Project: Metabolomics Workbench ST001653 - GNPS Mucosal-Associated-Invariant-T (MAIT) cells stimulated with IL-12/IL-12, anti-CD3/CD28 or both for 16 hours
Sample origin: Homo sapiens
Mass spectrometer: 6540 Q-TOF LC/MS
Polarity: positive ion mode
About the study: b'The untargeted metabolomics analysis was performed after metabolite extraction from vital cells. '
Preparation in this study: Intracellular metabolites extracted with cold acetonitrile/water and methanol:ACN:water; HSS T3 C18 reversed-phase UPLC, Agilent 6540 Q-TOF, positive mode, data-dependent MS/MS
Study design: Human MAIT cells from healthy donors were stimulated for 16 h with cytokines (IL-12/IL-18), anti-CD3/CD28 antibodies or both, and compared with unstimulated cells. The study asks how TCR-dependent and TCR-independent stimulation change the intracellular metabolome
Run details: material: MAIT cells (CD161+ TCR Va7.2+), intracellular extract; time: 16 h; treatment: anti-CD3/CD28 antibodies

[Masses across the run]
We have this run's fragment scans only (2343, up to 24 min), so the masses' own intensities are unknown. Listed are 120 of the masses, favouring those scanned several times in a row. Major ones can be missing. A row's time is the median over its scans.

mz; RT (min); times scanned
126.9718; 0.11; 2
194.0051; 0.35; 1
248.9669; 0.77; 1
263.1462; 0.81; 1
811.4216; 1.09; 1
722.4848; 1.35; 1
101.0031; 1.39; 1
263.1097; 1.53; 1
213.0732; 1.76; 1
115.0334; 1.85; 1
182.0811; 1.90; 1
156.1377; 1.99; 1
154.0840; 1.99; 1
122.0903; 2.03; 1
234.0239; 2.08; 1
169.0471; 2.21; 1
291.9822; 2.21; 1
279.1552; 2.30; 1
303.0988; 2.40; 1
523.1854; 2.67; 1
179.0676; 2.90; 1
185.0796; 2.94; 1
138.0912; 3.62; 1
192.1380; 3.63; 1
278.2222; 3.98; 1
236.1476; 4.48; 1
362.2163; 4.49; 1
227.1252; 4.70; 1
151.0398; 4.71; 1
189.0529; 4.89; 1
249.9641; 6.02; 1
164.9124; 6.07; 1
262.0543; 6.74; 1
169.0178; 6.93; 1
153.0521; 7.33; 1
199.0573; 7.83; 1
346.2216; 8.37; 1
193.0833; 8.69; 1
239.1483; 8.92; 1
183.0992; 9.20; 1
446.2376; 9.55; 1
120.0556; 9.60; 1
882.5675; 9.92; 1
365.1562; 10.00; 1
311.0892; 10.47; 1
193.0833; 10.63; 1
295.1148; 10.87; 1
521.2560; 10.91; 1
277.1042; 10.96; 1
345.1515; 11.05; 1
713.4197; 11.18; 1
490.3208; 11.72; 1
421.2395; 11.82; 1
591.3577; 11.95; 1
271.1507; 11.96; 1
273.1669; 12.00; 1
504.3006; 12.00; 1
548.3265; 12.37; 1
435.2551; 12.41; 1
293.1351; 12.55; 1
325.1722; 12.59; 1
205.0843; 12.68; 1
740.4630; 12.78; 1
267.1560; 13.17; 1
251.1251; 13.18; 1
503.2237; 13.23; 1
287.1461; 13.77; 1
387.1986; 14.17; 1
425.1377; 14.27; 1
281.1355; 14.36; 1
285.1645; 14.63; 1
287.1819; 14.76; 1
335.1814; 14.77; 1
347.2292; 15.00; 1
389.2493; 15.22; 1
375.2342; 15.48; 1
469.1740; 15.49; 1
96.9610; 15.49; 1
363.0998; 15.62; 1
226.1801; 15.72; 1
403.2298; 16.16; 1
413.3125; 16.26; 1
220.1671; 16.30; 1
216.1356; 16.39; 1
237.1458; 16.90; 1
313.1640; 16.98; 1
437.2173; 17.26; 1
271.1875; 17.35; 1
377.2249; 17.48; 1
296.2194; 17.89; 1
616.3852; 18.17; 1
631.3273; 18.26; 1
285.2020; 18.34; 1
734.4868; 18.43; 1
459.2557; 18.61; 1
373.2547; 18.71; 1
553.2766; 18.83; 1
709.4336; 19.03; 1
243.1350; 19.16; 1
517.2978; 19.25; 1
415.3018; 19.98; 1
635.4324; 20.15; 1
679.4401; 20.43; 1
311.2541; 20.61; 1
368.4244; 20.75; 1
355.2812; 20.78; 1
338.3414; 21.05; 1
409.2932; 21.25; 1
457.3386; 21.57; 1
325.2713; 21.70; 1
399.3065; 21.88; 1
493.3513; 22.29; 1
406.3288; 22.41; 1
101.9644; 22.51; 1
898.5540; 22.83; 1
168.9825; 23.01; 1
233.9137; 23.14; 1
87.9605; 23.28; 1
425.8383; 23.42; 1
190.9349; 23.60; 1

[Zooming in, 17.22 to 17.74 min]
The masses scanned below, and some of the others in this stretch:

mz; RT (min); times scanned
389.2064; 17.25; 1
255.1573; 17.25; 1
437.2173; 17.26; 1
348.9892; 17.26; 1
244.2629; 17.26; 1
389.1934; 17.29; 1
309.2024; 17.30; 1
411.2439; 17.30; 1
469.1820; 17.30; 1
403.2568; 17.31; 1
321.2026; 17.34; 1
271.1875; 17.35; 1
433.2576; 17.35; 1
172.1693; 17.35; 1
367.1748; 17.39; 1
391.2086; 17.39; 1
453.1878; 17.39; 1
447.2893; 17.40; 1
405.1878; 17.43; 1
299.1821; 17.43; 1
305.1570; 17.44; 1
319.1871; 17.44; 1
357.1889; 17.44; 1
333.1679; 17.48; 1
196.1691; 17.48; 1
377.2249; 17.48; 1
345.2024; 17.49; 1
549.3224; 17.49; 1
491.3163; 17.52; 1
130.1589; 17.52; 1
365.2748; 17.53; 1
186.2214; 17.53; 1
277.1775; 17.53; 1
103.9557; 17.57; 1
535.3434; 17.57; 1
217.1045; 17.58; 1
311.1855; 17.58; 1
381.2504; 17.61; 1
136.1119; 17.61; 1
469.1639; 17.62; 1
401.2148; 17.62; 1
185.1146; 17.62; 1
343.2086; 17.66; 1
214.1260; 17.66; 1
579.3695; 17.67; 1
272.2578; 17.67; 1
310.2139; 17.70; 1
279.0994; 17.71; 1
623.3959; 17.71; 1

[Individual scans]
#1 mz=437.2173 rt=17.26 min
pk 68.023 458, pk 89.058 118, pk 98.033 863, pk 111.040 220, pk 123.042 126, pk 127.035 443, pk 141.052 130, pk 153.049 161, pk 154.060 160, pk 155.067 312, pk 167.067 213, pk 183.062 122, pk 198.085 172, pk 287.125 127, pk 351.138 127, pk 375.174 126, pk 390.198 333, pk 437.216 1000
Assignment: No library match. Formula: undetermined. Small ions: 154.060 C6H8N3O2+, 68.023 C2H2N3+.

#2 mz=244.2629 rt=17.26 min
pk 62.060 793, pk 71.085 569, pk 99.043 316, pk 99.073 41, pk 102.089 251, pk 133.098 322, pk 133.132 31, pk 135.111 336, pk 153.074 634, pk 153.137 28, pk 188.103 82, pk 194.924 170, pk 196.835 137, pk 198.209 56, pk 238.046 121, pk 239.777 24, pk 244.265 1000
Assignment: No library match. Formula: undetermined. Small ions: 71.085 C5H11+, 62.060 C2H8NO+.

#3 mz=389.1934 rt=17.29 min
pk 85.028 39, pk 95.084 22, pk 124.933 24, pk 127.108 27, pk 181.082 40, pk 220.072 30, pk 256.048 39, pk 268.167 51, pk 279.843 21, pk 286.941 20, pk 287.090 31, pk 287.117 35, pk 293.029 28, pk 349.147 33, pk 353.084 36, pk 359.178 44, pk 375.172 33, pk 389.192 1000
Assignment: Best ion formula, uncertain: C20H30NaO6+.

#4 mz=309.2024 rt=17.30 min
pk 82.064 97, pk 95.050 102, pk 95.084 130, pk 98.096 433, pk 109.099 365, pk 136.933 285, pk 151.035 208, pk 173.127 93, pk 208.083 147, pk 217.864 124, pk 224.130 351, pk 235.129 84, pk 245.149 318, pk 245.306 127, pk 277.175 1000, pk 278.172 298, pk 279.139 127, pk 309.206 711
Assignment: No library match. Formula: undetermined. Neutral losses: CH4O to 277.175. Small ions: 98.096 C6H12N+, 95.084 C7H11+, 82.064 C5H8N+.

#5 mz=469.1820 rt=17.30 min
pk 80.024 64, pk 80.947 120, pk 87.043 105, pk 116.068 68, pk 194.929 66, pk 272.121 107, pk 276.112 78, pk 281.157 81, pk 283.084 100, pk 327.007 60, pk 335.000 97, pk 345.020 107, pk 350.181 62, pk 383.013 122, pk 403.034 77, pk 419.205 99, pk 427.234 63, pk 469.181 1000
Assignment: Best ion formula, uncertain: C24H30NaO8+. A better scan would help confirm this.

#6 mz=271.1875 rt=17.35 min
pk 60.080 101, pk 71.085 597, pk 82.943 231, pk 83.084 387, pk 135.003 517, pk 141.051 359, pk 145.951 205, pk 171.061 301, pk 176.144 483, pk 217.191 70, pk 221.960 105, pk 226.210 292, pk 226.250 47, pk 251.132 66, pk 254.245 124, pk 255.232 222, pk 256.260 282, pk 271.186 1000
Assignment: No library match. Formula: undetermined. Small ions: 71.085 C5H11+, 60.080 C3H10N+.

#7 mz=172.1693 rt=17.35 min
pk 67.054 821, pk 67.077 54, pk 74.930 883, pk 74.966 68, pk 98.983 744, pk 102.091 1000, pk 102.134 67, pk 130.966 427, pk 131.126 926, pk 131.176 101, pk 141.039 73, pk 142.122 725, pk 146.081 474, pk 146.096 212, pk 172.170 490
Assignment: Likely formula C10H21NO ([M+H]+, ion C10H22NO+). Some main peaks are unassigned, so the spectrum may be mixed.

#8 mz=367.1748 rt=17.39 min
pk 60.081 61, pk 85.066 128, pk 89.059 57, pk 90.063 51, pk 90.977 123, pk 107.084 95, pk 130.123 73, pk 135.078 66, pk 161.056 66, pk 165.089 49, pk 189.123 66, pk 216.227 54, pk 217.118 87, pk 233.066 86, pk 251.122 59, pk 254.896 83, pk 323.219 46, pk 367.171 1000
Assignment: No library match. Formula: undetermined. Small ions: 130.123 C7H16NO+, 89.059 C4H9O2+, 60.081 C3H10N+. Possible markers: 89.059 (polyethylene glycol unit).

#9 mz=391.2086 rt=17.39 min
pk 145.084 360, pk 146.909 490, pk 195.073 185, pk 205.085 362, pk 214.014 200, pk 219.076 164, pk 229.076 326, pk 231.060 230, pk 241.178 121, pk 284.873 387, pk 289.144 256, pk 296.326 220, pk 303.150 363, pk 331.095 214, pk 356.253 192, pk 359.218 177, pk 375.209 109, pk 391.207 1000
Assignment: Best ion formula, uncertain: C20H32NaO6+. A better scan would help confirm this. Some main peaks are unassigned, so the spectrum may be mixed.

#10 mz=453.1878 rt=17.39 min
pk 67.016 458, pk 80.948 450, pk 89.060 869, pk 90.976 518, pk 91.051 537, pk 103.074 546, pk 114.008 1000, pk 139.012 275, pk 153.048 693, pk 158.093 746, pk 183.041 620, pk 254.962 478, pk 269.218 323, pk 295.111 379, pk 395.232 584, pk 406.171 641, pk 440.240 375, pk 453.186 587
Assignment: Best ion formula, uncertain: C24H30NaO7+.

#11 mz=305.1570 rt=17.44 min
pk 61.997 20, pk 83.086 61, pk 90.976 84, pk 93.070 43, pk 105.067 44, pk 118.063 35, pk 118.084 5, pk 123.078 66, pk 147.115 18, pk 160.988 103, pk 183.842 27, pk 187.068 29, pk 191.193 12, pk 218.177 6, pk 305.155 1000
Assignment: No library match. Formula: undetermined. Small ions: 93.070 C7H9+, 83.086 C6H11+.

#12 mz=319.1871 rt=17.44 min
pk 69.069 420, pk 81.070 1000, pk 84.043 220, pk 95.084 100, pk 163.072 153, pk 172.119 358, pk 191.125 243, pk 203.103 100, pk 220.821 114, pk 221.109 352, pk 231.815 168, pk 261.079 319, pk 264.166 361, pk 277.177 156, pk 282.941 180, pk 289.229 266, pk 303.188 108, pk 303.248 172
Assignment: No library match. Formula: undetermined. Small ions: 81.070 C6H9+, 69.069 C5H9+.

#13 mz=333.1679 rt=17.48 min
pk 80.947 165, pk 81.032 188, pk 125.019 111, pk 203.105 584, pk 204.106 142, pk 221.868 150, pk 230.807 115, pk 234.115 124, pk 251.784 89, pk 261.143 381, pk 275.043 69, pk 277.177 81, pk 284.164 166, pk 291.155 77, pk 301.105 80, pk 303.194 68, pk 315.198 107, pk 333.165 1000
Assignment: Best ion formula, uncertain: C17H26NaO5+. A better scan would help confirm this.

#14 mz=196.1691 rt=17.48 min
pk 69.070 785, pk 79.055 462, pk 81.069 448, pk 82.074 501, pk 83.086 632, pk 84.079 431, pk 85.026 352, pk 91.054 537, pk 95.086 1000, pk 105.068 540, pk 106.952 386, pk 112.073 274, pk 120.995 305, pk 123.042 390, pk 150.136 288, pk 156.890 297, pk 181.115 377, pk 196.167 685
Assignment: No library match. Candidate ion formulas, none certain: C12H22NO+ 0.45. Small ions: 95.086 C7H11+, 83.086 C6H11+, 81.069 C6H9+, 79.055 C6H7+, 69.070 C5H9+.

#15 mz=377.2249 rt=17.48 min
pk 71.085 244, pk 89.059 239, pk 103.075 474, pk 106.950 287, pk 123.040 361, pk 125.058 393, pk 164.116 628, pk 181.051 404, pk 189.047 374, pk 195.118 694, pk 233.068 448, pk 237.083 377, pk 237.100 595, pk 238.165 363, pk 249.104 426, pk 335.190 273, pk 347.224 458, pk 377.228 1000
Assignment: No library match. Formula: undetermined. Small ions: 89.059 C4H9O2+, 71.085 C5H11+. Possible markers: 89.059 (polyethylene glycol unit).

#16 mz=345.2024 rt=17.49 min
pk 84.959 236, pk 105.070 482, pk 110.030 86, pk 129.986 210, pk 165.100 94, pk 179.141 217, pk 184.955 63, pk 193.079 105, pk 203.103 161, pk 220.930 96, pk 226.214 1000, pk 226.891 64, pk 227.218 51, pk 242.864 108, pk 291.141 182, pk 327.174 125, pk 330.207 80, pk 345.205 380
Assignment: Best ion formula, uncertain: C19H30NaO4+. A better scan would help confirm this. Some main peaks are unassigned, so the spectrum may be mixed.

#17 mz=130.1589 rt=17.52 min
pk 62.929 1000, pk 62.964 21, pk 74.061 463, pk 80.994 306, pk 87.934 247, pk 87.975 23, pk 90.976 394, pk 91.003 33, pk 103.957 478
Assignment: Ion formula C8H20N+; adduct and structure open. Some main peaks are unassigned, so the spectrum may be mixed.

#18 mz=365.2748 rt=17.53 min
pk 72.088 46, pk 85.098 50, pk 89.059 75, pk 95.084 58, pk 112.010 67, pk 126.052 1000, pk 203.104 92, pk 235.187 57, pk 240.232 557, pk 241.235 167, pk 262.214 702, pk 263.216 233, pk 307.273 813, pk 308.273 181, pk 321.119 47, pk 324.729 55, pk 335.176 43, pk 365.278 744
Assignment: Likely Lauramidopropyl betaine, CCCCCCCCCCCC(=O)NCCC[N+](C)(C)CC(=O)[O-] or a close isomer (C19H38N2O3, [M+Na]+). Estimated probability 0.90. Likely class: Carboxylic acids and derivatives.
Fragment ions:
126.052 C4H9NNaO2+
240.232 C15H30NO+
262.214 C15H29NNaO+
365.278 C19H38N2NaO3+ precursor

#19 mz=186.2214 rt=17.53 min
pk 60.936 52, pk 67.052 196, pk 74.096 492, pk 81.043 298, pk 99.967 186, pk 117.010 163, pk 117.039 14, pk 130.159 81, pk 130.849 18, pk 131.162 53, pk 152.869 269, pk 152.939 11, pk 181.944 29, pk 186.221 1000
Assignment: Ion formula C12H28N+; adduct and structure open.

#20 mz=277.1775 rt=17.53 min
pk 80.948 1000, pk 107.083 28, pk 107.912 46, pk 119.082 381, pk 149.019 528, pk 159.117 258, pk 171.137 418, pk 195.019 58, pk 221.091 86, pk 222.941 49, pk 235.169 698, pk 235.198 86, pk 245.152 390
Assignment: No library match. Formula: undetermined. Neutral losses: CH4O to 245.152.

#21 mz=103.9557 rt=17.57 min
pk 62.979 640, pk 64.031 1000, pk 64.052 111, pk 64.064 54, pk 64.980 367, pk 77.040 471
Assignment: Reads as inorganic or metal-containing ion. Estimated probability 0.80.

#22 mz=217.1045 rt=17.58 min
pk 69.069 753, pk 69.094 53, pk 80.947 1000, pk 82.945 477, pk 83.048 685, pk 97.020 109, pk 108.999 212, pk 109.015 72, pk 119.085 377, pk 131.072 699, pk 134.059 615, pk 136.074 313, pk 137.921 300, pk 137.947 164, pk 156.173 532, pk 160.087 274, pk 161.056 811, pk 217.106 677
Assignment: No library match. Formula: undetermined. Small ions: 119.085 C9H11+, 69.069 C5H9+.

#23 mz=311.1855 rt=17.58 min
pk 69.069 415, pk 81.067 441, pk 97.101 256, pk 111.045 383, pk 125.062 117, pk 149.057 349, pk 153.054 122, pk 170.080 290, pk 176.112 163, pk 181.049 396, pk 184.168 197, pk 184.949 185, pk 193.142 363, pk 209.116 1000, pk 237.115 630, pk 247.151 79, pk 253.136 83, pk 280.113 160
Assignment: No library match. Formula: undetermined. Small ions: 111.045 C6H7O2+, 97.101 C7H13+, 69.069 C5H9+.

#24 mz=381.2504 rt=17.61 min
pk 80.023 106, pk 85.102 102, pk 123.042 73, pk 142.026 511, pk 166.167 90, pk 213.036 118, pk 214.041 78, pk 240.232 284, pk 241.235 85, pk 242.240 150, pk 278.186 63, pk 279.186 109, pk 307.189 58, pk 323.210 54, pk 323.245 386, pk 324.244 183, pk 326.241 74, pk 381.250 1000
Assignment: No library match. Formula: undetermined. Neutral losses: C2H8NO4P to 240.232. Small ions: 85.102 C6H13+.

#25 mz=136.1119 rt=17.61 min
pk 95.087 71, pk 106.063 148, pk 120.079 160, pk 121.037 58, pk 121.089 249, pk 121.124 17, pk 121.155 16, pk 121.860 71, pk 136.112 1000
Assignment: Ion formula C9H14N+; adduct and structure open.

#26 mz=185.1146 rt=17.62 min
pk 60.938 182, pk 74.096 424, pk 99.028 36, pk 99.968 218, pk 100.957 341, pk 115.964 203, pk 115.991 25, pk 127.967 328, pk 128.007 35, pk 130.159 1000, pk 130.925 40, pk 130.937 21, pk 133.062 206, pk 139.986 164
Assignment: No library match. Formula: undetermined. Small ions: 74.096 C4H12N+.

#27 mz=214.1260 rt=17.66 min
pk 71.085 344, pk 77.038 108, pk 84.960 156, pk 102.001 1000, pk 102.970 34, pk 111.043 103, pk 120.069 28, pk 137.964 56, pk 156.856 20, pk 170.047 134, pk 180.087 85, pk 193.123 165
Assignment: Likely Octhilinone, CCCCCCCCn1sccc1=O (C11H19NOS, [M+H]+). Estimated probability 0.84.
Fragment ions:
71.085 C5H11+ (piece *CCCCC)
77.038 C6H5+
102.001 C3H4NOS+
Structure candidates for C11H19NOS [M+H]+, most likely first:
Octhilinone, CCCCCCCCn1sccc1=O, p=84%
something else, p=16%

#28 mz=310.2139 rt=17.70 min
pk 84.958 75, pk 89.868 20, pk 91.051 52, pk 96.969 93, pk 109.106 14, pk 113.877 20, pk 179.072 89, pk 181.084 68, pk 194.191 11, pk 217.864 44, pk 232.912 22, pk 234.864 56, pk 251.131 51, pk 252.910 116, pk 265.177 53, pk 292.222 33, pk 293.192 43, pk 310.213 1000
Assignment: Ion formula C16H33KNO2+; adduct and structure open. This ion alone may not settle the call.

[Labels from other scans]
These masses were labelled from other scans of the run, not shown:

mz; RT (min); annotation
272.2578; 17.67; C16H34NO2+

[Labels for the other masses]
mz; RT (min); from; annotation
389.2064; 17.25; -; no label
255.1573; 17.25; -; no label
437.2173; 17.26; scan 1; no label
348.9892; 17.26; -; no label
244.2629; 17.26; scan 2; no label
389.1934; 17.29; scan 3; tentatively C20H30NaO6+
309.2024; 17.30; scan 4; no label
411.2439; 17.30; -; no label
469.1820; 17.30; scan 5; tentatively C24H30NaO8+
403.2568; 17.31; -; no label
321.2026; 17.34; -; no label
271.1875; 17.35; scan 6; no label
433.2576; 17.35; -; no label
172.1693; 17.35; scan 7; probably C10H21NO [M+H]+ (the spectrum may be mixed)
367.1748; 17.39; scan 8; no label
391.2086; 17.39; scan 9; tentatively C20H32NaO6+ (the spectrum may be mixed)
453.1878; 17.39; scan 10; tentatively C24H30NaO7+
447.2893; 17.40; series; likely an ethoxylated polymer, one of a series with steps of C2H4O
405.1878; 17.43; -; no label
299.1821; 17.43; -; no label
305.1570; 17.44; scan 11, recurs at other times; no label (perhaps background, or a peak's tail)
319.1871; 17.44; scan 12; no label
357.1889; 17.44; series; likely an ethoxylated polymer, one of a series with steps of C2H4O
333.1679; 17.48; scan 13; tentatively C17H26NaO5+
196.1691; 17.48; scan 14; no label
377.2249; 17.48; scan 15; no label
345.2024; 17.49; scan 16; tentatively C19H30NaO4+ (the spectrum may be mixed)
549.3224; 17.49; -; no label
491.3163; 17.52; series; likely an ethoxylated polymer, one of a series with steps of C2H4O
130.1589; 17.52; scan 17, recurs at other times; probably C8H20N+ (the spectrum may be mixed) (perhaps background, or a peak's tail)
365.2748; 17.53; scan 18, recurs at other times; likely Lauramidopropyl betaine or an isomer, C19H38N2O3 [M+Na]+, usually a lab contaminant (perhaps background, or a peak's tail)
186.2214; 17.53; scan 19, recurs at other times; probably C12H28N+ (perhaps background, or a peak's tail)
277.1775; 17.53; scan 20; no label
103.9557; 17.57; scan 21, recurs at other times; probably an inorganic or metal-containing ion (perhaps background, or a peak's tail)
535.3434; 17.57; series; likely an ethoxylated polymer, one of a series with steps of C2H4O
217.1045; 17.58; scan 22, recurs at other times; no label (perhaps background, or a peak's tail)
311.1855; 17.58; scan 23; no label
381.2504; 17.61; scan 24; no label
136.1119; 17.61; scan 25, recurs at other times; probably C9H14N+ (perhaps background, or a peak's tail)
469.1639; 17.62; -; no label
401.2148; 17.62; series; likely an ethoxylated polymer, one of a series with steps of C2H4O
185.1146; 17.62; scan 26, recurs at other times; no label (perhaps background, or a peak's tail)
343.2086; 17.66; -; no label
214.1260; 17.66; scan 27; likely Octhilinone, C11H19NOS [M+H]+, usually a lab contaminant
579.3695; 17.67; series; likely an ethoxylated polymer, one of a series with steps of C2H4O
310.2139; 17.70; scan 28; probably C16H33KNO2+
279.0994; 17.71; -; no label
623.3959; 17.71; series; likely an ethoxylated polymer, one of a series with steps of C2H4O